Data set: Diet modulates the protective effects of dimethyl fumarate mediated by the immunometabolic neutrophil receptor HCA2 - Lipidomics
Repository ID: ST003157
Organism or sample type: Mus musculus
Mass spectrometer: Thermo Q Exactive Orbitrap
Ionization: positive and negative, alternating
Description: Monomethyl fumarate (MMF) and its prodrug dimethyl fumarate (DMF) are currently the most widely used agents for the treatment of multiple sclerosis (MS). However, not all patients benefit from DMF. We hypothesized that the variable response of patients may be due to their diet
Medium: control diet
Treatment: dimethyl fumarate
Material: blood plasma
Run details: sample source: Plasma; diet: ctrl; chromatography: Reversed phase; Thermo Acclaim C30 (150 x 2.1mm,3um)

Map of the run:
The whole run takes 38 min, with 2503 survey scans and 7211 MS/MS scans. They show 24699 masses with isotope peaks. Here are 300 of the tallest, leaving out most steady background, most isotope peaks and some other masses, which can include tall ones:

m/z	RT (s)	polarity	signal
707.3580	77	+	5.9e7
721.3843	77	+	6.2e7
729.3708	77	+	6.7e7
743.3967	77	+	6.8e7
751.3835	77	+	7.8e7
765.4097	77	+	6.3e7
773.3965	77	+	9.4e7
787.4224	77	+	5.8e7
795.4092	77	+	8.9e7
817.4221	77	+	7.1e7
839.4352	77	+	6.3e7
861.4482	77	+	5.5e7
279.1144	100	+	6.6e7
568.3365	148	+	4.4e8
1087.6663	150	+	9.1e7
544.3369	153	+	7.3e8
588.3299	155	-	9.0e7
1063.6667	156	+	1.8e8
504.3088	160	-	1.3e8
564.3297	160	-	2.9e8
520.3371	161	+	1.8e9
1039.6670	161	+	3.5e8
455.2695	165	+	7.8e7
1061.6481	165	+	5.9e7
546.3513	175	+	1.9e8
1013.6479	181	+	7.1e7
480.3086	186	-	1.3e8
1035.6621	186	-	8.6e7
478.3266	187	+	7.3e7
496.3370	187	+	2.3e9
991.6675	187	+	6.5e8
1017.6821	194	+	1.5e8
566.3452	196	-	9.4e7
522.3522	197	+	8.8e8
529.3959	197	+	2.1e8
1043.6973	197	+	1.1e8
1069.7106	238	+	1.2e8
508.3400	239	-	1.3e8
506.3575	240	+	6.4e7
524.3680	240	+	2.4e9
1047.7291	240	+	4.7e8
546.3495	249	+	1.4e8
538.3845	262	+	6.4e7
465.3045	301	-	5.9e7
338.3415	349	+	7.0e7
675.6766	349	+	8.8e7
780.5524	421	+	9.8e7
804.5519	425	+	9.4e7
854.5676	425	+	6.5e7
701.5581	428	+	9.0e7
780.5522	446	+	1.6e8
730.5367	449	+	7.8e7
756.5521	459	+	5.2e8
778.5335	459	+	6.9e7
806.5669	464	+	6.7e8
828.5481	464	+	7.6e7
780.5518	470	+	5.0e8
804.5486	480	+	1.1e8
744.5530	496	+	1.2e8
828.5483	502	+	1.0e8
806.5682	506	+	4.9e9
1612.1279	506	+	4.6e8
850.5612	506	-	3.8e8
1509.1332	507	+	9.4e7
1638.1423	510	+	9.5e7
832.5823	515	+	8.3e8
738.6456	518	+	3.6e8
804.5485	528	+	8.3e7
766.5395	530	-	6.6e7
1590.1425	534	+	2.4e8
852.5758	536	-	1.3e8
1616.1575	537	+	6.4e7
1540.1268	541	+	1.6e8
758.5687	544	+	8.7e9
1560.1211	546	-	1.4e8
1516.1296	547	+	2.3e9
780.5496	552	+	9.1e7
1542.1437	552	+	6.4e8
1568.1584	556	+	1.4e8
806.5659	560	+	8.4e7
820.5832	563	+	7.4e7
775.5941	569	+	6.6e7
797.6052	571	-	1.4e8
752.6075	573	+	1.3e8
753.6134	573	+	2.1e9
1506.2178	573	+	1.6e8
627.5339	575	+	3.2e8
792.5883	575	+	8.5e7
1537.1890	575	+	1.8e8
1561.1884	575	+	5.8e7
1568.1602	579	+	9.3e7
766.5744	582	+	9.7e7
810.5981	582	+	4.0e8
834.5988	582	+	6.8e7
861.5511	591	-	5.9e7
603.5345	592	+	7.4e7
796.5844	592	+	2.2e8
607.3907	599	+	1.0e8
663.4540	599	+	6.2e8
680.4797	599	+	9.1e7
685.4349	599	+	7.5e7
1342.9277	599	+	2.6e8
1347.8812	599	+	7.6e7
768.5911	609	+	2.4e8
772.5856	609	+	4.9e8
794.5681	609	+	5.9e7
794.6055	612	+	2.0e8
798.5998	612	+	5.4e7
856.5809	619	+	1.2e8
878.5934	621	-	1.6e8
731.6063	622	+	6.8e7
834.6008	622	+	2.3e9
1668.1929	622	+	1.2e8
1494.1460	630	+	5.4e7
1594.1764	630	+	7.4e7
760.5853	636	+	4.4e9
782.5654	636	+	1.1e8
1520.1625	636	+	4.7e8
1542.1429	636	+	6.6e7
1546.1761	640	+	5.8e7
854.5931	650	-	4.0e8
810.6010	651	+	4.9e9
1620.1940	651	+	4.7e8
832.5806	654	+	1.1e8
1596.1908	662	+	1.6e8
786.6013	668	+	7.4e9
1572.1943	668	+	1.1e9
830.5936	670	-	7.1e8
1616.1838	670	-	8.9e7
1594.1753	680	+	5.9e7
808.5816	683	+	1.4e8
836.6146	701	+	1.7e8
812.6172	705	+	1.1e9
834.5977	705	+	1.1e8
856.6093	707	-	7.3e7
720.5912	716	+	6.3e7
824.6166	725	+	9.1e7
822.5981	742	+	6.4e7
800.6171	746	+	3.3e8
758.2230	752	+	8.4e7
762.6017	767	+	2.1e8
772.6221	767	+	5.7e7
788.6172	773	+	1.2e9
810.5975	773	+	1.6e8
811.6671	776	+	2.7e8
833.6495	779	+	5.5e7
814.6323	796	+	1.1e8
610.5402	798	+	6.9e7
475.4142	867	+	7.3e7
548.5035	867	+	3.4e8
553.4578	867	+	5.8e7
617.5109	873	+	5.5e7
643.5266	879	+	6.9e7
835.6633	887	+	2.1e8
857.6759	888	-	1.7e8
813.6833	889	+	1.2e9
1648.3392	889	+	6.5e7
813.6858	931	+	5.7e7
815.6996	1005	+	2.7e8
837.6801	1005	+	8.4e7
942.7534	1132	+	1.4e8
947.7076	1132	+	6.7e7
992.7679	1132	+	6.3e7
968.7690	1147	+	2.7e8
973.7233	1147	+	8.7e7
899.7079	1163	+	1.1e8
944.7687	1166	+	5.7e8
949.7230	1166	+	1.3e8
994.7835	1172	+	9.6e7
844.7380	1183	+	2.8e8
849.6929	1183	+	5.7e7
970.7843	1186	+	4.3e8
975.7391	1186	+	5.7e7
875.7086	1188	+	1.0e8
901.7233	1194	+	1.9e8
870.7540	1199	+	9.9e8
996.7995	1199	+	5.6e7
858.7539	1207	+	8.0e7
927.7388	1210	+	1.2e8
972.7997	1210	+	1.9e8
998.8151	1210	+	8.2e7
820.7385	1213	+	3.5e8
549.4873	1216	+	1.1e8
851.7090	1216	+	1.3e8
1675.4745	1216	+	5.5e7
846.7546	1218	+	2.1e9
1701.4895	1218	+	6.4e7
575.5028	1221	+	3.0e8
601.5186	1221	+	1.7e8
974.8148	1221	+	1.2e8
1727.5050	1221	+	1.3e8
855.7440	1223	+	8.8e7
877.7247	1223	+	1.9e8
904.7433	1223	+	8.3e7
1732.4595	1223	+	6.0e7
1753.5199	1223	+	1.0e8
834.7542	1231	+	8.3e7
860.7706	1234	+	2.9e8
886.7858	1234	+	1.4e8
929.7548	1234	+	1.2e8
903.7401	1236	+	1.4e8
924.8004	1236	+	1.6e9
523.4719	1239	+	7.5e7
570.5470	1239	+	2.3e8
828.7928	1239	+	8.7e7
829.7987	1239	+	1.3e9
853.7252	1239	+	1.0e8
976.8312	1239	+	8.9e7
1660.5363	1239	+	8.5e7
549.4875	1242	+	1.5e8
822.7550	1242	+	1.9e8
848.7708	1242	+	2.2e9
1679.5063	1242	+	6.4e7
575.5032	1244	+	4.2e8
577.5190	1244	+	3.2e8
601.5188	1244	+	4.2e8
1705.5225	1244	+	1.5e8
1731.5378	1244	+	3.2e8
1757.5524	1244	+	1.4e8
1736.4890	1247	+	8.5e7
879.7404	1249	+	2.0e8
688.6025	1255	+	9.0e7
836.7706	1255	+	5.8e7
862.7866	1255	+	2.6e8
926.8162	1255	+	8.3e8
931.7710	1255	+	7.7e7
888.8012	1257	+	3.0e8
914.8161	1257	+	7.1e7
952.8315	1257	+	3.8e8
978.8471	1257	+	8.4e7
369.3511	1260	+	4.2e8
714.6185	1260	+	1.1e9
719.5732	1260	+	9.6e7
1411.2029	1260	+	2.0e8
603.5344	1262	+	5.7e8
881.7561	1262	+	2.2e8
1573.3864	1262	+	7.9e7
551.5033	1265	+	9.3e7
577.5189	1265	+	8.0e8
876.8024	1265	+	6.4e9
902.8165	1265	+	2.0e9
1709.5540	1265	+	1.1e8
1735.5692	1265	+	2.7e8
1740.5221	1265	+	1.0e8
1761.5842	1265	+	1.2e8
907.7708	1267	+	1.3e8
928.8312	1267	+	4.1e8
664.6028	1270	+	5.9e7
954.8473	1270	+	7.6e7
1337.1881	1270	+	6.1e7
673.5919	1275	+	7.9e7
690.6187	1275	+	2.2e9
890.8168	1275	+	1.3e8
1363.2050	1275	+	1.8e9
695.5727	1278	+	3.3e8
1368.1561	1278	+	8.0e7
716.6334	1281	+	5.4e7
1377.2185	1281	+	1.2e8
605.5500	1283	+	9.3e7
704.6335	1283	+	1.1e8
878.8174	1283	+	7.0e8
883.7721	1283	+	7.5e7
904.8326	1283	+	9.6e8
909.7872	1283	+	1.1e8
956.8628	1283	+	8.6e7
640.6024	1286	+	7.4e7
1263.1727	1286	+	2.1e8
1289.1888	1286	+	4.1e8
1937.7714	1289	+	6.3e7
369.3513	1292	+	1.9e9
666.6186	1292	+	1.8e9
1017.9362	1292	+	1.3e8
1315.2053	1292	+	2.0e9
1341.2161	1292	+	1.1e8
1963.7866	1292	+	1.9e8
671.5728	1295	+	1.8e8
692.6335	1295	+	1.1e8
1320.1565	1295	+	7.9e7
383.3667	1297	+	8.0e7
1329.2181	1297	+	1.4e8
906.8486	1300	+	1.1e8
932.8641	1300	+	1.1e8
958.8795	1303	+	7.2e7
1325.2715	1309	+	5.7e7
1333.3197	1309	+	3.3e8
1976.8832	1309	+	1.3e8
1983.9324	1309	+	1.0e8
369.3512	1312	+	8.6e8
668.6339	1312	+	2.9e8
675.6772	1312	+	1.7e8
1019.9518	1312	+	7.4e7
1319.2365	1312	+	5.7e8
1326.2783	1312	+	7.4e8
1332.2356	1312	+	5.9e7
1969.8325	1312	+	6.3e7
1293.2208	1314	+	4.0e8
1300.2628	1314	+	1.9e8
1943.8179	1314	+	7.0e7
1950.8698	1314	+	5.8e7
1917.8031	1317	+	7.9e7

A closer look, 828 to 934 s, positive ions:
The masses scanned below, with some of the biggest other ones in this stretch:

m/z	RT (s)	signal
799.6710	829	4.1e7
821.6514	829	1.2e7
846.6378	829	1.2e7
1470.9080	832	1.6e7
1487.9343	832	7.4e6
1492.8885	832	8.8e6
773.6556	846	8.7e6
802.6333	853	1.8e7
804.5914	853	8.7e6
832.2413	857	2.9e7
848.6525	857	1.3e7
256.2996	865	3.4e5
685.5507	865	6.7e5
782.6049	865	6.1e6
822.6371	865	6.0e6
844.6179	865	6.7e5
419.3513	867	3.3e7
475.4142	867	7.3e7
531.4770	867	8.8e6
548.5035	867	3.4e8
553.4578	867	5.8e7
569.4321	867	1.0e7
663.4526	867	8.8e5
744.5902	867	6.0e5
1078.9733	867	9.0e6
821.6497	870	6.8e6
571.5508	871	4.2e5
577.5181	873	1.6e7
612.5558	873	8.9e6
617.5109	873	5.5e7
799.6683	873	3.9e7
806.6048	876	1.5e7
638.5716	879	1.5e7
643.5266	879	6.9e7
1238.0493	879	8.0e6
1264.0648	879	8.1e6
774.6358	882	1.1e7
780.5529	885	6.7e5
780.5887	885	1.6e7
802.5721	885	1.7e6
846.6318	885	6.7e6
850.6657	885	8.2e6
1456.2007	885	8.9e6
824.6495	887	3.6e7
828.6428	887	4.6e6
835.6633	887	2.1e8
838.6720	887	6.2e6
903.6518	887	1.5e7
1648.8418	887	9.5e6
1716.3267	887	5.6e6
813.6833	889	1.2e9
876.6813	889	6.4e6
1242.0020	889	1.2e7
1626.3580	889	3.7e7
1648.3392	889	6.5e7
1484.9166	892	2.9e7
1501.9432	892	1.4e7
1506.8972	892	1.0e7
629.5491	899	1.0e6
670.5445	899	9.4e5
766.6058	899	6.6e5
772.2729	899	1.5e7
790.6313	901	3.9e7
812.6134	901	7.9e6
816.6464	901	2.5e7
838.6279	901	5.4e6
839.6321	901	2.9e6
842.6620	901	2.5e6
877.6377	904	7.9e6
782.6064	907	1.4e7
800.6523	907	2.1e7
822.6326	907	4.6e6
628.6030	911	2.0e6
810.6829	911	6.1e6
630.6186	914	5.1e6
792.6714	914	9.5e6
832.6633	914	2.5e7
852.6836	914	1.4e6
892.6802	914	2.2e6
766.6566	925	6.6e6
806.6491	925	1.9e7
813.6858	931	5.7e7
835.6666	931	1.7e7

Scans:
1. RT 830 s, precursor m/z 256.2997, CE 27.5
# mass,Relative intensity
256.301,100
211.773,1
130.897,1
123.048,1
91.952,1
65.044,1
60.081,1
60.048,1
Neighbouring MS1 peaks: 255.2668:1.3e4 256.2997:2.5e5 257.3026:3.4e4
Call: Ion formula C17H38N+; adduct and structure open.

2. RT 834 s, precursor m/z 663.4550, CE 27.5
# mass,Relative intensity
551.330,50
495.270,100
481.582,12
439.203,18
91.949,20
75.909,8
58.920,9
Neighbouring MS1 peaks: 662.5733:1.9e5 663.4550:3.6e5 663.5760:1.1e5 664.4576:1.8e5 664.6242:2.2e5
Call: Likely Tris(2,4-di-tert-butylphenyl)phosphate, CC(C)(C)c1ccc(OP(=O)(Oc2ccc(C(C)(C)C)cc2C(C)(C)C)Oc2ccc(C(C)(C)C)cc2C(C)(C)C)c(C(C)(C)C)c1 or a close isomer (C42H63O4P, [M+H]+).
Peaks:
551.330 C34H48O4P+
495.270 C30H40O4P+
439.203 C26H32O4P+
Possible structures for C42H63O4P [M+H]+ (probability):
Tris(2,4-di-tert-butylphenyl)phosphate, CC(C)(C)c1ccc(OP(=O)(Oc2ccc(C(C)(C)C)cc2C(C)(C)C)Oc2ccc(C(C)(C)C)cc2C(C)(C)C)c(C(C)(C)C)c1 0.38
tris(3,5-ditert-butylphenyl) phosphate, CC(C)(C)c1cc(OP(=O)(Oc2cc(C(C)(C)C)cc(C(C)(C)C)c2)Oc2cc(C(C)(C)C)cc(C(C)(C)C)c2)cc(C(C)(C)C)c1 0.04
none of these 0.58

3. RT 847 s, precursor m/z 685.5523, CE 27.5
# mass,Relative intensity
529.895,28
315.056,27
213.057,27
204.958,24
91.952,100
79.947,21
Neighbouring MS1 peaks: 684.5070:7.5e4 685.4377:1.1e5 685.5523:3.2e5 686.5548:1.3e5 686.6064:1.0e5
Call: Likely inorganic or metal-containing ion.

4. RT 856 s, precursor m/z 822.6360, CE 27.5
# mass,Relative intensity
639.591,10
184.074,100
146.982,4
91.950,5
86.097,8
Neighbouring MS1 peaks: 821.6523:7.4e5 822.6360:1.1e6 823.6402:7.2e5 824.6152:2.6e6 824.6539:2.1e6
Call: Probably PC O-40:5, C48H88NO7P, as [M+H]+.
Peaks:
184.074 C5H15NO4P+
86.097 C5H12N+

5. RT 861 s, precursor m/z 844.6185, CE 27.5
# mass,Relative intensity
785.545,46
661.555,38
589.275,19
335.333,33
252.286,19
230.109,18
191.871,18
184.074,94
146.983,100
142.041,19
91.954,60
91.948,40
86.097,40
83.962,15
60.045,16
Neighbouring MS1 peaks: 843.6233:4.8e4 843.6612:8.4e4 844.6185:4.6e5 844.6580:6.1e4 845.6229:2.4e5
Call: Appears at about the same time as scan 4, and the two masses fit one molecule, C48H88NO7P, as [M+H]+ there and [M+Na]+ here. So this ion is probably C48H88NNaO7P+.
Peaks:
785.545 C45H79NaO7P+
335.333 C23H43O+
146.983 C2H5NaO4P+
86.097 C5H12N+
60.045 C2H6NO+

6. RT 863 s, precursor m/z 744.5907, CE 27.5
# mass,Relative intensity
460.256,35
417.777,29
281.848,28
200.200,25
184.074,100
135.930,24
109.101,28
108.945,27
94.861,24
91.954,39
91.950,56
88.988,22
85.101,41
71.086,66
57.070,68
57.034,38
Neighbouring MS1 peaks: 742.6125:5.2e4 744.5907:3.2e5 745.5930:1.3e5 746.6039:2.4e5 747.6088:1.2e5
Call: Lipid: PC O-34:2 (C42H82NO7P, [M+H]+).
Peaks:
460.256 C23H41O7P+•
184.074 C5H15NO4P+
109.101 C8H13+
88.988 C2HO4+
85.101 C6H13+
71.086 C5H11+
57.070 C4H9+
57.034 C3H5O+

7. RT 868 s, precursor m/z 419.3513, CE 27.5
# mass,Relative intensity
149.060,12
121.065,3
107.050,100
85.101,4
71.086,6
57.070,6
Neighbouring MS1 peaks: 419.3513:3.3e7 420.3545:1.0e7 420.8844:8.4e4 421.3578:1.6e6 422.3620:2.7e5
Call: Ion formula C27H47O3+; adduct and structure open. Class: Fatty Acyls.
Peaks:
149.060 C9H9O2+
107.050 C7H7O+
71.086 C5H11+
57.070 C4H9+

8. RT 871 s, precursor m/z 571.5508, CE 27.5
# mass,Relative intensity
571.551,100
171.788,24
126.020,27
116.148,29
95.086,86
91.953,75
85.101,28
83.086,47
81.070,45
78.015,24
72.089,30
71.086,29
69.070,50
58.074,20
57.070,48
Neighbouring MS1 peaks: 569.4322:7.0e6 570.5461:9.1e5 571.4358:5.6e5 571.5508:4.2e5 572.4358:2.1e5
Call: Low-mass fragments fit 126.020 C5H4NO3+, 95.086 C7H11+, 85.101 C6H13+, 83.086 C6H11+, 81.070 C6H9+, 71.086 C5H11+, 69.070 C5H9+, 57.070 C4H9+. No confident formula. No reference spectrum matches. The spectrum may be mixed.

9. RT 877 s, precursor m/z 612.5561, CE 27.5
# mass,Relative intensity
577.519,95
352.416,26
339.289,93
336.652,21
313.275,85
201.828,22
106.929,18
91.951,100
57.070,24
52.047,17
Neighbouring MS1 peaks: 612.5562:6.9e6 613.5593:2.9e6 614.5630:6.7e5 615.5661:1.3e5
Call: [M+NH4]+ of DG 16:0_18:1, C37H70O5 (rule-based lipid annotation).
Peaks:
577.519 C37H69O4+
339.289 C21H39O3+
313.275 C19H37O3+
57.070 C4H9+

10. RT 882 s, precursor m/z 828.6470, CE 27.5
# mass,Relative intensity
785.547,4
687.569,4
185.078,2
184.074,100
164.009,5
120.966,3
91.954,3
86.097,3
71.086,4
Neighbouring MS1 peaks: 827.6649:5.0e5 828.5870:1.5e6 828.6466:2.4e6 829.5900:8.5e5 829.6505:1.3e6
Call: Ion formula C47H91NO8P+; adduct and structure open.
Peaks:
687.569 C40H80O6P+
184.074 C5H15NO4P+

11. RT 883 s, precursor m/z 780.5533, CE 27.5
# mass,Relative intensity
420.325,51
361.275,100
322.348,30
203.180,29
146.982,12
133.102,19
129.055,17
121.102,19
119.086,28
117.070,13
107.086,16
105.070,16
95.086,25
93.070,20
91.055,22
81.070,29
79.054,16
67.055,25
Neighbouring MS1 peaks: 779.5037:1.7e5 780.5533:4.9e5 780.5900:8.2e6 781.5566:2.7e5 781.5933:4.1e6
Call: Ion formula C44H79NO8P+; adduct and structure open.
Peaks:
361.275 C23H37O3+
322.348 C22H44N+
203.180 C15H23+
133.102 C10H13+
129.055 C6H9O3+
121.102 C9H13+
119.086 C9H11+
117.070 C9H9+
107.086 C8H11+
105.070 C8H9+
95.086 C7H11+
93.070 C7H9+
91.055 C7H7+
81.070 C6H9+
79.054 C6H7+
67.055 C5H7+

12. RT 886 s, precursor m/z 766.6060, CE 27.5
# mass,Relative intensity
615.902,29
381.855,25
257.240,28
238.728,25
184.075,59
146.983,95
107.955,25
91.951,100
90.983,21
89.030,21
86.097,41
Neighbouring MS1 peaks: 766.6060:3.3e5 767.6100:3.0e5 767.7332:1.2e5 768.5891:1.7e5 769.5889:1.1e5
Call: Tentative composition C43H86NNaO6P+. This ion alone may not settle the call. Some main peaks are unassigned, so the spectrum may be mixed.

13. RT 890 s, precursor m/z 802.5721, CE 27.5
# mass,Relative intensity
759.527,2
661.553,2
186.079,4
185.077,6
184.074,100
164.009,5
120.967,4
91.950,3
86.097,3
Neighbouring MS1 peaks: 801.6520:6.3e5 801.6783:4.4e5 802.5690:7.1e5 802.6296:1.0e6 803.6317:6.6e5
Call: Ion formula C45H82NNaO7P+; adduct and structure open. Class: Glycerophospholipids. This ion alone may not settle the call.
Peaks:
164.009 C2H8NNaO4P+

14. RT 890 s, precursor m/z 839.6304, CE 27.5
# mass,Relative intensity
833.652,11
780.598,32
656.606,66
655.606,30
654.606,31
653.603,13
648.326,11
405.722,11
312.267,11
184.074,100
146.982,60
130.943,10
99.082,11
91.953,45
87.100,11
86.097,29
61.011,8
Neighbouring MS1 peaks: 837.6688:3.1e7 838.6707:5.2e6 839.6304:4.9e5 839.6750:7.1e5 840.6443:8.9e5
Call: Low-mass fragments fit 99.082 C6H11O+, 86.097 C5H12N+. No confident formula. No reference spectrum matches. The spectrum may be mixed.

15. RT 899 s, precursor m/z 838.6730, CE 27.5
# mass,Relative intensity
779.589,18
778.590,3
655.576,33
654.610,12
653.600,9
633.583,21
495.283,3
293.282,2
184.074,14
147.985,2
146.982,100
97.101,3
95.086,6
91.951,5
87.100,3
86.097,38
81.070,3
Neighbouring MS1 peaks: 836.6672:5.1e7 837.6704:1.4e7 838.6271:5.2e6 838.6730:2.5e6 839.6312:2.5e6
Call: Ion formula C46H94N3NaO6P+; adduct and structure open. This ion alone may not settle the call.
Peaks:
146.982 C2H5NaO4P+
95.086 C7H11+
86.097 C5H12N+

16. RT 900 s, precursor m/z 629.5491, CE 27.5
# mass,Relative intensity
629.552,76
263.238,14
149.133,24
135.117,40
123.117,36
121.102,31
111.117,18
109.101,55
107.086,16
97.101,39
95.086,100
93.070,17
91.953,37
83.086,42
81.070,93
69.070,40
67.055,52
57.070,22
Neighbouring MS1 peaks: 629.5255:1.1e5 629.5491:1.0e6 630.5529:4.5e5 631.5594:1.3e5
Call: Tentative composition C41H73O4+.
Peaks:
629.552 C41H73O4+ (precursor)
263.238 C18H31O+
149.133 C11H17+
135.117 C10H15+
123.117 C9H15+
121.102 C9H13+
111.117 C8H15+
109.101 C8H13+
107.086 C8H11+
97.101 C7H13+
95.086 C7H11+
93.070 C7H9+
83.086 C6H11+
81.070 C6H9+
69.070 C5H9+
67.055 C5H7+
57.070 C4H9+

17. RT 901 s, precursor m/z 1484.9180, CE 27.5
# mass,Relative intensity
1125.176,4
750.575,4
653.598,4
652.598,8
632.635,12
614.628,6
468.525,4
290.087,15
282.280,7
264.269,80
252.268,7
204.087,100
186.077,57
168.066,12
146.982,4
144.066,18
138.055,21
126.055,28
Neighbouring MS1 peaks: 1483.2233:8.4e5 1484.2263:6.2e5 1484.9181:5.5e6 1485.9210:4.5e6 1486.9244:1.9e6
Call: [M+H]+ of C73H133N3O27; a weak lead is CCCCCCCCCCCCCC=CC(O)C(COC1OC(CO)C(OC2OC(CO)C(OC3OC(CO)C(O)C(O)C3NC(C)=O)C(OC3(C(=O)O)CC(O)C(NC(=O)CO)C(C(O)C(O)CO)O3)C2O)C(O)C1O)NC(=O)CCCCCCCCCCCCCCCCCCCCCCC or something close to it.
Peaks:
290.087 C11H16NO8+
282.280 C18H36NO+
264.269 C18H34N+
252.268 C17H34N+
204.087 C8H14NO5+
186.077 C8H12NO4+
168.066 C8H10NO3+
144.066 C6H10NO3+
138.055 C7H8NO2+
126.055 C6H8NO2+

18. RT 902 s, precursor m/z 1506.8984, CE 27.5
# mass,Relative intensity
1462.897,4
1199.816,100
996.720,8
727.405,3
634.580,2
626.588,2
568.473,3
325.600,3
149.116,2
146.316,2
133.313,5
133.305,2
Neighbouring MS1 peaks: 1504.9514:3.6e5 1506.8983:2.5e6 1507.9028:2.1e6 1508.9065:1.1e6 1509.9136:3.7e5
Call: Appears at about the same time as scan 17, and the two masses fit one molecule, C73H133N3O27, as [M+H]+ there and [M+Na]+ here. The ion is then C73H133N3NaO27+.
Possible structures for C73H133N3O27 [M+Na]+ (probability):
CCCCCCCCCCCCCC=CC(O)C(COC1OC(CO)C(OC2OC(CO)C(OC3OC(CO)C(O)C(O)C3NC(C)=O)C(OC3(C(=O)O)CC(O)C(NC(=O)CO)C(C(O)C(O)CO)O3)C2O)C(O)C1O)NC(=O)CCCCCCCCCCCCCCCCCCCCCCC 0.15
none of these 0.85

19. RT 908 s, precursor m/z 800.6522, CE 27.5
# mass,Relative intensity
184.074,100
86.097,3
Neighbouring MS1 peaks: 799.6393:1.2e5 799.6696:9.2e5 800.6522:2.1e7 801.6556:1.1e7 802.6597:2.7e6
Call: Probably PC O-38:2, C46H90NO7P, as [M+H]+.
Peaks:
184.074 C5H15NO4P+

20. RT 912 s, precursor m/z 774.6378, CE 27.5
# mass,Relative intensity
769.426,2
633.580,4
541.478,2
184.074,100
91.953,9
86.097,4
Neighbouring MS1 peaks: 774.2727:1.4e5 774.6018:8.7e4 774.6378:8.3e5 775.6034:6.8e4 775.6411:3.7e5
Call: [M+H]+ of PC O-36:1, C44H88NO7P (rule-based lipid annotation).
Peaks:
184.074 C5H15NO4P+

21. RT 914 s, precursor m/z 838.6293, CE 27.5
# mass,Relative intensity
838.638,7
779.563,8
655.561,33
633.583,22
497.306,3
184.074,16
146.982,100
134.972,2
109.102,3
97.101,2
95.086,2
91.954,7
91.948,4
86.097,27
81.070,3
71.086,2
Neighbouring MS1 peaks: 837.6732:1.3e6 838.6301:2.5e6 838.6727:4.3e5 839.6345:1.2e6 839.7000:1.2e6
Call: Lipid PC 38:1 (C46H90NO8P, [M+Na]+); chains and positions are not fixed. This ion alone may not settle the call.
Peaks:
838.638 C46H90NNaO8P+ (precursor)
779.563 C43H81NaO8P+
146.982 C2H5NaO4P+
86.097 C5H12N+

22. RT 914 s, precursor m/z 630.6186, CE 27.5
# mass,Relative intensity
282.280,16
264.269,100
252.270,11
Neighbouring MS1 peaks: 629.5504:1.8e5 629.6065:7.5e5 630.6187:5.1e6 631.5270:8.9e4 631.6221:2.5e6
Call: The fragments point to ceramide: Cer 18:1;O2/24:1, C42H81NO3, [M+H-H2O]+. Double-bond positions are not determined.
Peaks:
282.280 C18H36NO+
264.269 C18H34N+
252.270 C17H34N+

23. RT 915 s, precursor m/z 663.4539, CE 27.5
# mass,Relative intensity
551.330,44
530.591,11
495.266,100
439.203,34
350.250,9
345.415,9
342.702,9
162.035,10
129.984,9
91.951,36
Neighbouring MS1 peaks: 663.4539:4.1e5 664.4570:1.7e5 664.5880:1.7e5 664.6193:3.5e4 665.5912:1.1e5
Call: Tentatively Tris(2,4-di-tert-butylphenyl)phosphate, CC(C)(C)c1ccc(OP(=O)(Oc2ccc(C(C)(C)C)cc2C(C)(C)C)Oc2ccc(C(C)(C)C)cc2C(C)(C)C)c(C(C)(C)C)c1 (C42H63O4P, [M+H]+). A better scan would help confirm this.
Peaks:
551.330 C34H48O4P+
495.266 C30H40O4P+
439.203 C26H32O4P+
Possible structures for C42H63O4P [M+H]+ (probability):
Tris(2,4-di-tert-butylphenyl)phosphate, CC(C)(C)c1ccc(OP(=O)(Oc2ccc(C(C)(C)C)cc2C(C)(C)C)Oc2ccc(C(C)(C)C)cc2C(C)(C)C)c(C(C)(C)C)c1 0.64
tris(3,5-ditert-butylphenyl) phosphate, CC(C)(C)c1cc(OP(=O)(Oc2cc(C(C)(C)C)cc(C(C)(C)C)c2)Oc2cc(C(C)(C)C)cc(C(C)(C)C)c2)cc(C(C)(C)C)c1 0.06
none of these 0.30

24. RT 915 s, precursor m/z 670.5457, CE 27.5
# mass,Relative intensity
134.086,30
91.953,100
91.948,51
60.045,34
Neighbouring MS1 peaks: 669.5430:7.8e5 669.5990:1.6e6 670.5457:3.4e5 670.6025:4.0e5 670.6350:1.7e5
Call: Likely inorganic or metal-containing ion. The spectrum may be mixed.

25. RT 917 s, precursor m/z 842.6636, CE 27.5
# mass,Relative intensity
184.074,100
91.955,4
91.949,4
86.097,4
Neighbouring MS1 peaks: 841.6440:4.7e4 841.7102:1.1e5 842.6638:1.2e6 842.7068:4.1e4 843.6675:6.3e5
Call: [M+H]+ of PC 40:2, C48H92NO8P (rule-based lipid annotation). Sum composition; the individual chains are not resolved.
Peaks:
184.074 C5H15NO4P+

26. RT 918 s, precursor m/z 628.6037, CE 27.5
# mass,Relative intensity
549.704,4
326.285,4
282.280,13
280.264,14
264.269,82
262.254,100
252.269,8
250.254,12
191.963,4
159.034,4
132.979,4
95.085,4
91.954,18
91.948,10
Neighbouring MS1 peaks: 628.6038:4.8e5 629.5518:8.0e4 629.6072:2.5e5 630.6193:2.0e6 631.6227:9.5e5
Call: Lipid: Cer 42:3;O2 (C42H79NO3, [M+H-H2O]+).
Peaks:
326.285 C23H36N+
282.280 C18H36NO+
280.264 C18H34NO+
264.269 C18H34N+
262.254 C18H32N+
252.269 C17H34N+
250.254 C17H32N+
95.085 C7H11+

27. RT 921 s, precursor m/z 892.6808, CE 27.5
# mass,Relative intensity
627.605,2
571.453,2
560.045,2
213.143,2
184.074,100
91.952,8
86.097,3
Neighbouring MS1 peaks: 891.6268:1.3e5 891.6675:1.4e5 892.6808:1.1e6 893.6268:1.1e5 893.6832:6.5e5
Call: Fragments are those of a phosphatidylcholine. Mass fits PC 44:5, C52H94NO8P, as [M+H]+. Sum composition; the individual chains are not resolved.
Peaks:
184.074 C5H15NO4P+

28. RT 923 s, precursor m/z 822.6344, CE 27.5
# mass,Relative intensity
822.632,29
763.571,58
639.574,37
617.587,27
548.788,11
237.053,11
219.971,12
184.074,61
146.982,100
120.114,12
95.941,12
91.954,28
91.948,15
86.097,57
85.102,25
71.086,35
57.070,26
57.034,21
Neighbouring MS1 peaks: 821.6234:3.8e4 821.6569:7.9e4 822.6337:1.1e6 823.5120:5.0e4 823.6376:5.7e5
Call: This mass peaks at the same time as that of scan 19, and together they fit one molecule, C46H90NO7P, as [M+H]+ there and [M+Na]+ here. A weak lead: PC O-38:2, C46H90NO7P, [M+Na]+.
Peaks:
822.632 C46H90NNaO7P+ (precursor)
146.982 C2H5NaO4P+
86.097 C5H12N+
85.102 C6H13+
71.086 C5H11+
57.070 C4H9+
57.034 C3H5O+

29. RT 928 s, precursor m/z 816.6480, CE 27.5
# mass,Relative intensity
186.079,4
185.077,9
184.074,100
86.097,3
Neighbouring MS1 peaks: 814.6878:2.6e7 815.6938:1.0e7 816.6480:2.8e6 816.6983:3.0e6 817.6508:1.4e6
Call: This mass peaks at the same time as that of scan 21, and together they fit one molecule, C46H90NO8P, as [M+Na]+ there and [M+H]+ here. The ion is then C46H91NO8P+.
Peaks:
184.074 C5H15NO4P+

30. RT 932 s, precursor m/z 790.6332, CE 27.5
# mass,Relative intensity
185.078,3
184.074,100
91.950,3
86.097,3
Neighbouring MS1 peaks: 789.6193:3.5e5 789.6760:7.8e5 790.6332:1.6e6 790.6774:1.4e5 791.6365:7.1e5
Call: phosphatidylcholine; PC 36:0; C44H88NO8P; [M+H]+. Sum composition; the individual chains are not resolved.
Peaks:
184.074 C5H15NO4P+

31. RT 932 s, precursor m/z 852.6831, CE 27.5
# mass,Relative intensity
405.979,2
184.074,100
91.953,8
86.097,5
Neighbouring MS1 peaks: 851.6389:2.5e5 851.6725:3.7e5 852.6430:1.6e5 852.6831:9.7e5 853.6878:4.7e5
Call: Lipid: PC O-42:4 (C50H94NO7P, [M+H]+). Only the total of carbons and double bonds is known.
Peaks:
184.074 C5H15NO4P+
86.097 C5H12N+

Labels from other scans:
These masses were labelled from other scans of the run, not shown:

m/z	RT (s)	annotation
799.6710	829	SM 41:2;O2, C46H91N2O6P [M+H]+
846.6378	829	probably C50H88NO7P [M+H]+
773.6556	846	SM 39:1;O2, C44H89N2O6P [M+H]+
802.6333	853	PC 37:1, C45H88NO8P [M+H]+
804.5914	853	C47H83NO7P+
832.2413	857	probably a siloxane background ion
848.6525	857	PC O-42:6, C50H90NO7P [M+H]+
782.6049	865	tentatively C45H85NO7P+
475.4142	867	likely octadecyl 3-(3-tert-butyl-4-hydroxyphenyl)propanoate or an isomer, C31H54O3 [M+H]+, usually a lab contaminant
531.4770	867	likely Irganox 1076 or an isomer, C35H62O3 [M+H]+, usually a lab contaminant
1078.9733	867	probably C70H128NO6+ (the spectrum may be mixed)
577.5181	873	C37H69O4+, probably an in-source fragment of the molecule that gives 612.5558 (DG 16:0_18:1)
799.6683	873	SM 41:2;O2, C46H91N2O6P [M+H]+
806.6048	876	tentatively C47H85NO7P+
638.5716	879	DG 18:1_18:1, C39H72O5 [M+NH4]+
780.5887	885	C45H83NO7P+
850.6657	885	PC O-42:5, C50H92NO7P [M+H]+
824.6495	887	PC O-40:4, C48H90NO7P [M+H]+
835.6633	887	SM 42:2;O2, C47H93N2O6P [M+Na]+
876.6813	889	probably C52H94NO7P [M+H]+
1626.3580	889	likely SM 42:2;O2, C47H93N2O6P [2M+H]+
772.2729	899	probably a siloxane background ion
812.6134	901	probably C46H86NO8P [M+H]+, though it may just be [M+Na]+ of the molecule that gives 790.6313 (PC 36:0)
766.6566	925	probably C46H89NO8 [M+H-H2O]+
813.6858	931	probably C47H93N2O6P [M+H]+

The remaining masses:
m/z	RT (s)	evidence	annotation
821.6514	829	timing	probably [M+Na]+ of the molecule that gives 799.6710 (SM 41:2;O2)
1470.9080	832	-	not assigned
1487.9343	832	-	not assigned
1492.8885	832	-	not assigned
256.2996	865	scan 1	probably C17H38N+
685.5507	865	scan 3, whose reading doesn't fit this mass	not assigned
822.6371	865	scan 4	likely PC O-40:5, C48H88NO7P [M+H]+
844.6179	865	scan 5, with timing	probably [M+Na]+ of the molecule that gives 822.6371 (likely PC O-40:5)
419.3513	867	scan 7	C27H47O3+
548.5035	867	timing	probably [M+NH4]+ of the molecule that gives 531.4770 (likely Irganox 1076 or an isomer), usually a lab contaminant
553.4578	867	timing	probably [M+Na]+ of the molecule that gives 531.4770 (likely Irganox 1076 or an isomer), usually a lab contaminant
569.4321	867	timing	probably [M+K]+ of the molecule that gives 531.4770 (likely Irganox 1076 or an isomer), usually a lab contaminant
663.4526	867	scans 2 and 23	likely Tris(2,4-di-tert-butylphenyl)phosphate or an isomer, C42H63O4P [M+H]+, usually a lab contaminant
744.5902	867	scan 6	PC O-34:2, C42H82NO7P [M+H]+
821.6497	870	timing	probably [M+Na]+ of the molecule that gives 799.6683 (SM 41:2;O2)
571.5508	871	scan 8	not assigned
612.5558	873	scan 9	DG 16:0_18:1, C37H70O5 [M+NH4]+
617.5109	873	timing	probably [M+Na]+ of the molecule that gives 612.5558 (DG 16:0_18:1)
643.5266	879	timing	probably [M+Na]+ of the molecule that gives 638.5716 (DG 18:1_18:1)
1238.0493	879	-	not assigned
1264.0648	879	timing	probably [2M+Na]+ of the molecule that gives 638.5716 (DG 18:1_18:1)
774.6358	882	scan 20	PC O-36:1, C44H88NO7P [M+H]+
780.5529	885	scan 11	C44H79NO8P+
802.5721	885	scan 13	probably C45H82NNaO7P+
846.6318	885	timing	probably [M+Na]+ of the molecule that gives 824.6495 (PC O-40:4)
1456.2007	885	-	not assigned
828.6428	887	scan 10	C47H91NO8P+
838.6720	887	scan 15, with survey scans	probably an isotope peak of 835.6633, and not the ion that its scan alone suggests
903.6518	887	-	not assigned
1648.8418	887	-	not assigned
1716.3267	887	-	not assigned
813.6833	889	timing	probably [M+H]+ of the molecule that gives 835.6633 (SM 42:2;O2)
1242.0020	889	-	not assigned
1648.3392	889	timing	probably [2M+Na]+ of the molecule that gives 835.6633 (SM 42:2;O2)
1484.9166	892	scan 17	tentatively CCCCCCCCCCCCCC=CC(O)C(COC1OC(CO)C(OC2OC(CO)C(OC3OC(CO)C(O)C(O)C3NC(C)=O)C(OC3(C(=O)O)CC(O)C(NC(=O)CO)C(C(O)C(O)CO)O3)C2O)C(O)C1O)NC(=O)CCCCCCCCCCCCCCCCCCCCCCC or an isomer, C73H133N3O27 [M+H]+
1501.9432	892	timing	probably [M+NH4]+ of the molecule that gives 1484.9166 (C73H133N3O27)
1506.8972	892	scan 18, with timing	probably [M+Na]+ of the molecule that gives 1484.9166 (C73H133N3O27)
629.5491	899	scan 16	tentatively C41H73O4+
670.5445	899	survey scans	probably an isotope peak of 669.5416
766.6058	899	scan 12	tentatively C43H86NNaO6P+ (the spectrum may be mixed)
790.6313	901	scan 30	PC 36:0, C44H88NO8P [M+H]+
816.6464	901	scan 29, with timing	probably [M+H]+ of the molecule that gives 838.6279 (likely PC 38:1)
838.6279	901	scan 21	likely PC 38:1, C46H90NO8P [M+Na]+
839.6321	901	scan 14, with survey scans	probably an isotope peak of 838.6279
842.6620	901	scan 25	PC 40:2, C48H92NO8P [M+H]+
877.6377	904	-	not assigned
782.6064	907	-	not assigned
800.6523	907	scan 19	likely PC O-38:2, C46H90NO7P [M+H]+
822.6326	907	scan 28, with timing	probably [M+Na]+ of the molecule that gives 800.6523 (likely PC O-38:2)
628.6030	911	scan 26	Cer 42:3;O2, C42H79NO3 [M+H-H2O]+
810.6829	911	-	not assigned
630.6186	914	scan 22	Cer 18:1;O2/24:1, C42H81NO3 [M+H-H2O]+
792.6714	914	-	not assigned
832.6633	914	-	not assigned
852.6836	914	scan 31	PC O-42:4, C50H94NO7P [M+H]+
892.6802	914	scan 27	PC 44:5, C52H94NO8P [M+H]+
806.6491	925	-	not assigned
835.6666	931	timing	probably [M+Na]+ of the molecule that gives 813.6858 (C47H93N2O6P)

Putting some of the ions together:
- At 829 s, 2 masses probably come from one molecule, SM 41:2;O2 (C46H91N2O6P): 799.6710 [M+H]+ and 821.6514 [M+Na]+.
- At 865 s, 2 masses probably come from one molecule, likely PC O-40:5 (C48H88NO7P): 822.6371 [M+H]+ and 844.6179 [M+Na]+.
- At 867 s, 4 masses probably come from one molecule, likely Irganox 1076 or an isomer (C35H62O3), usually a lab contaminant: 531.4770 [M+H]+, 553.4578 [M+Na]+, 548.5035 [M+NH4]+ and 569.4321 [M+K]+.
- At 873 s, 3 masses probably come from one molecule, DG 16:0_18:1 (C37H70O5): 612.5558 [M+NH4]+, 617.5109 [M+Na]+ and 577.5181 fragment.
- At 873 s, 2 masses probably come from one molecule, SM 41:2;O2 (C46H91N2O6P): 799.6683 [M+H]+ and 821.6497 [M+Na]+.
- At 879 s, 3 masses probably come from one molecule, DG 18:1_18:1 (C39H72O5): 638.5716 [M+NH4]+, 643.5266 [M+Na]+ and 1264.0648 [2M+Na]+.
- At 887 s, 3 masses probably come from one molecule, SM 42:2;O2 (C47H93N2O6P): 835.6633 [M+Na]+, 813.6833 [M+H]+ and 1648.3392 [2M+Na]+.
- At 887 s, 2 masses probably come from one molecule, PC O-40:4 (C48H90NO7P): 824.6495 [M+H]+ and 846.6318 [M+Na]+.
- At 892 s, 3 masses probably come from one molecule, tentatively CCCCCCCCCCCCCC=CC(O)C(COC1OC(CO)C(OC2OC(CO)C(OC3OC(CO)C(O)C(O)C3NC(C)=O)C(OC3(C(=O)O)CC(O)C(NC(=O)CO)C(C(O)C(O)CO)O3)C2O)C(O)C1O)NC(=O)CCCCCCCCCCCCCCCCCCCCCCC or an isomer (C73H133N3O27): 1484.9166 [M+H]+, 1506.8972 [M+Na]+ and 1501.9432 [M+NH4]+.
- At 901 s, 2 masses probably come from one molecule, likely PC 38:1 (C46H90NO8P): 838.6279 [M+Na]+ and 816.6464 [M+H]+.
- At 907 s, 2 masses probably come from one molecule, likely PC O-38:2 (C46H90NO7P): 800.6523 [M+H]+ and 822.6326 [M+Na]+.
- At 931 s, 2 masses probably come from one molecule, C47H93N2O6P: 813.6858 [M+H]+ and 835.6666 [M+Na]+.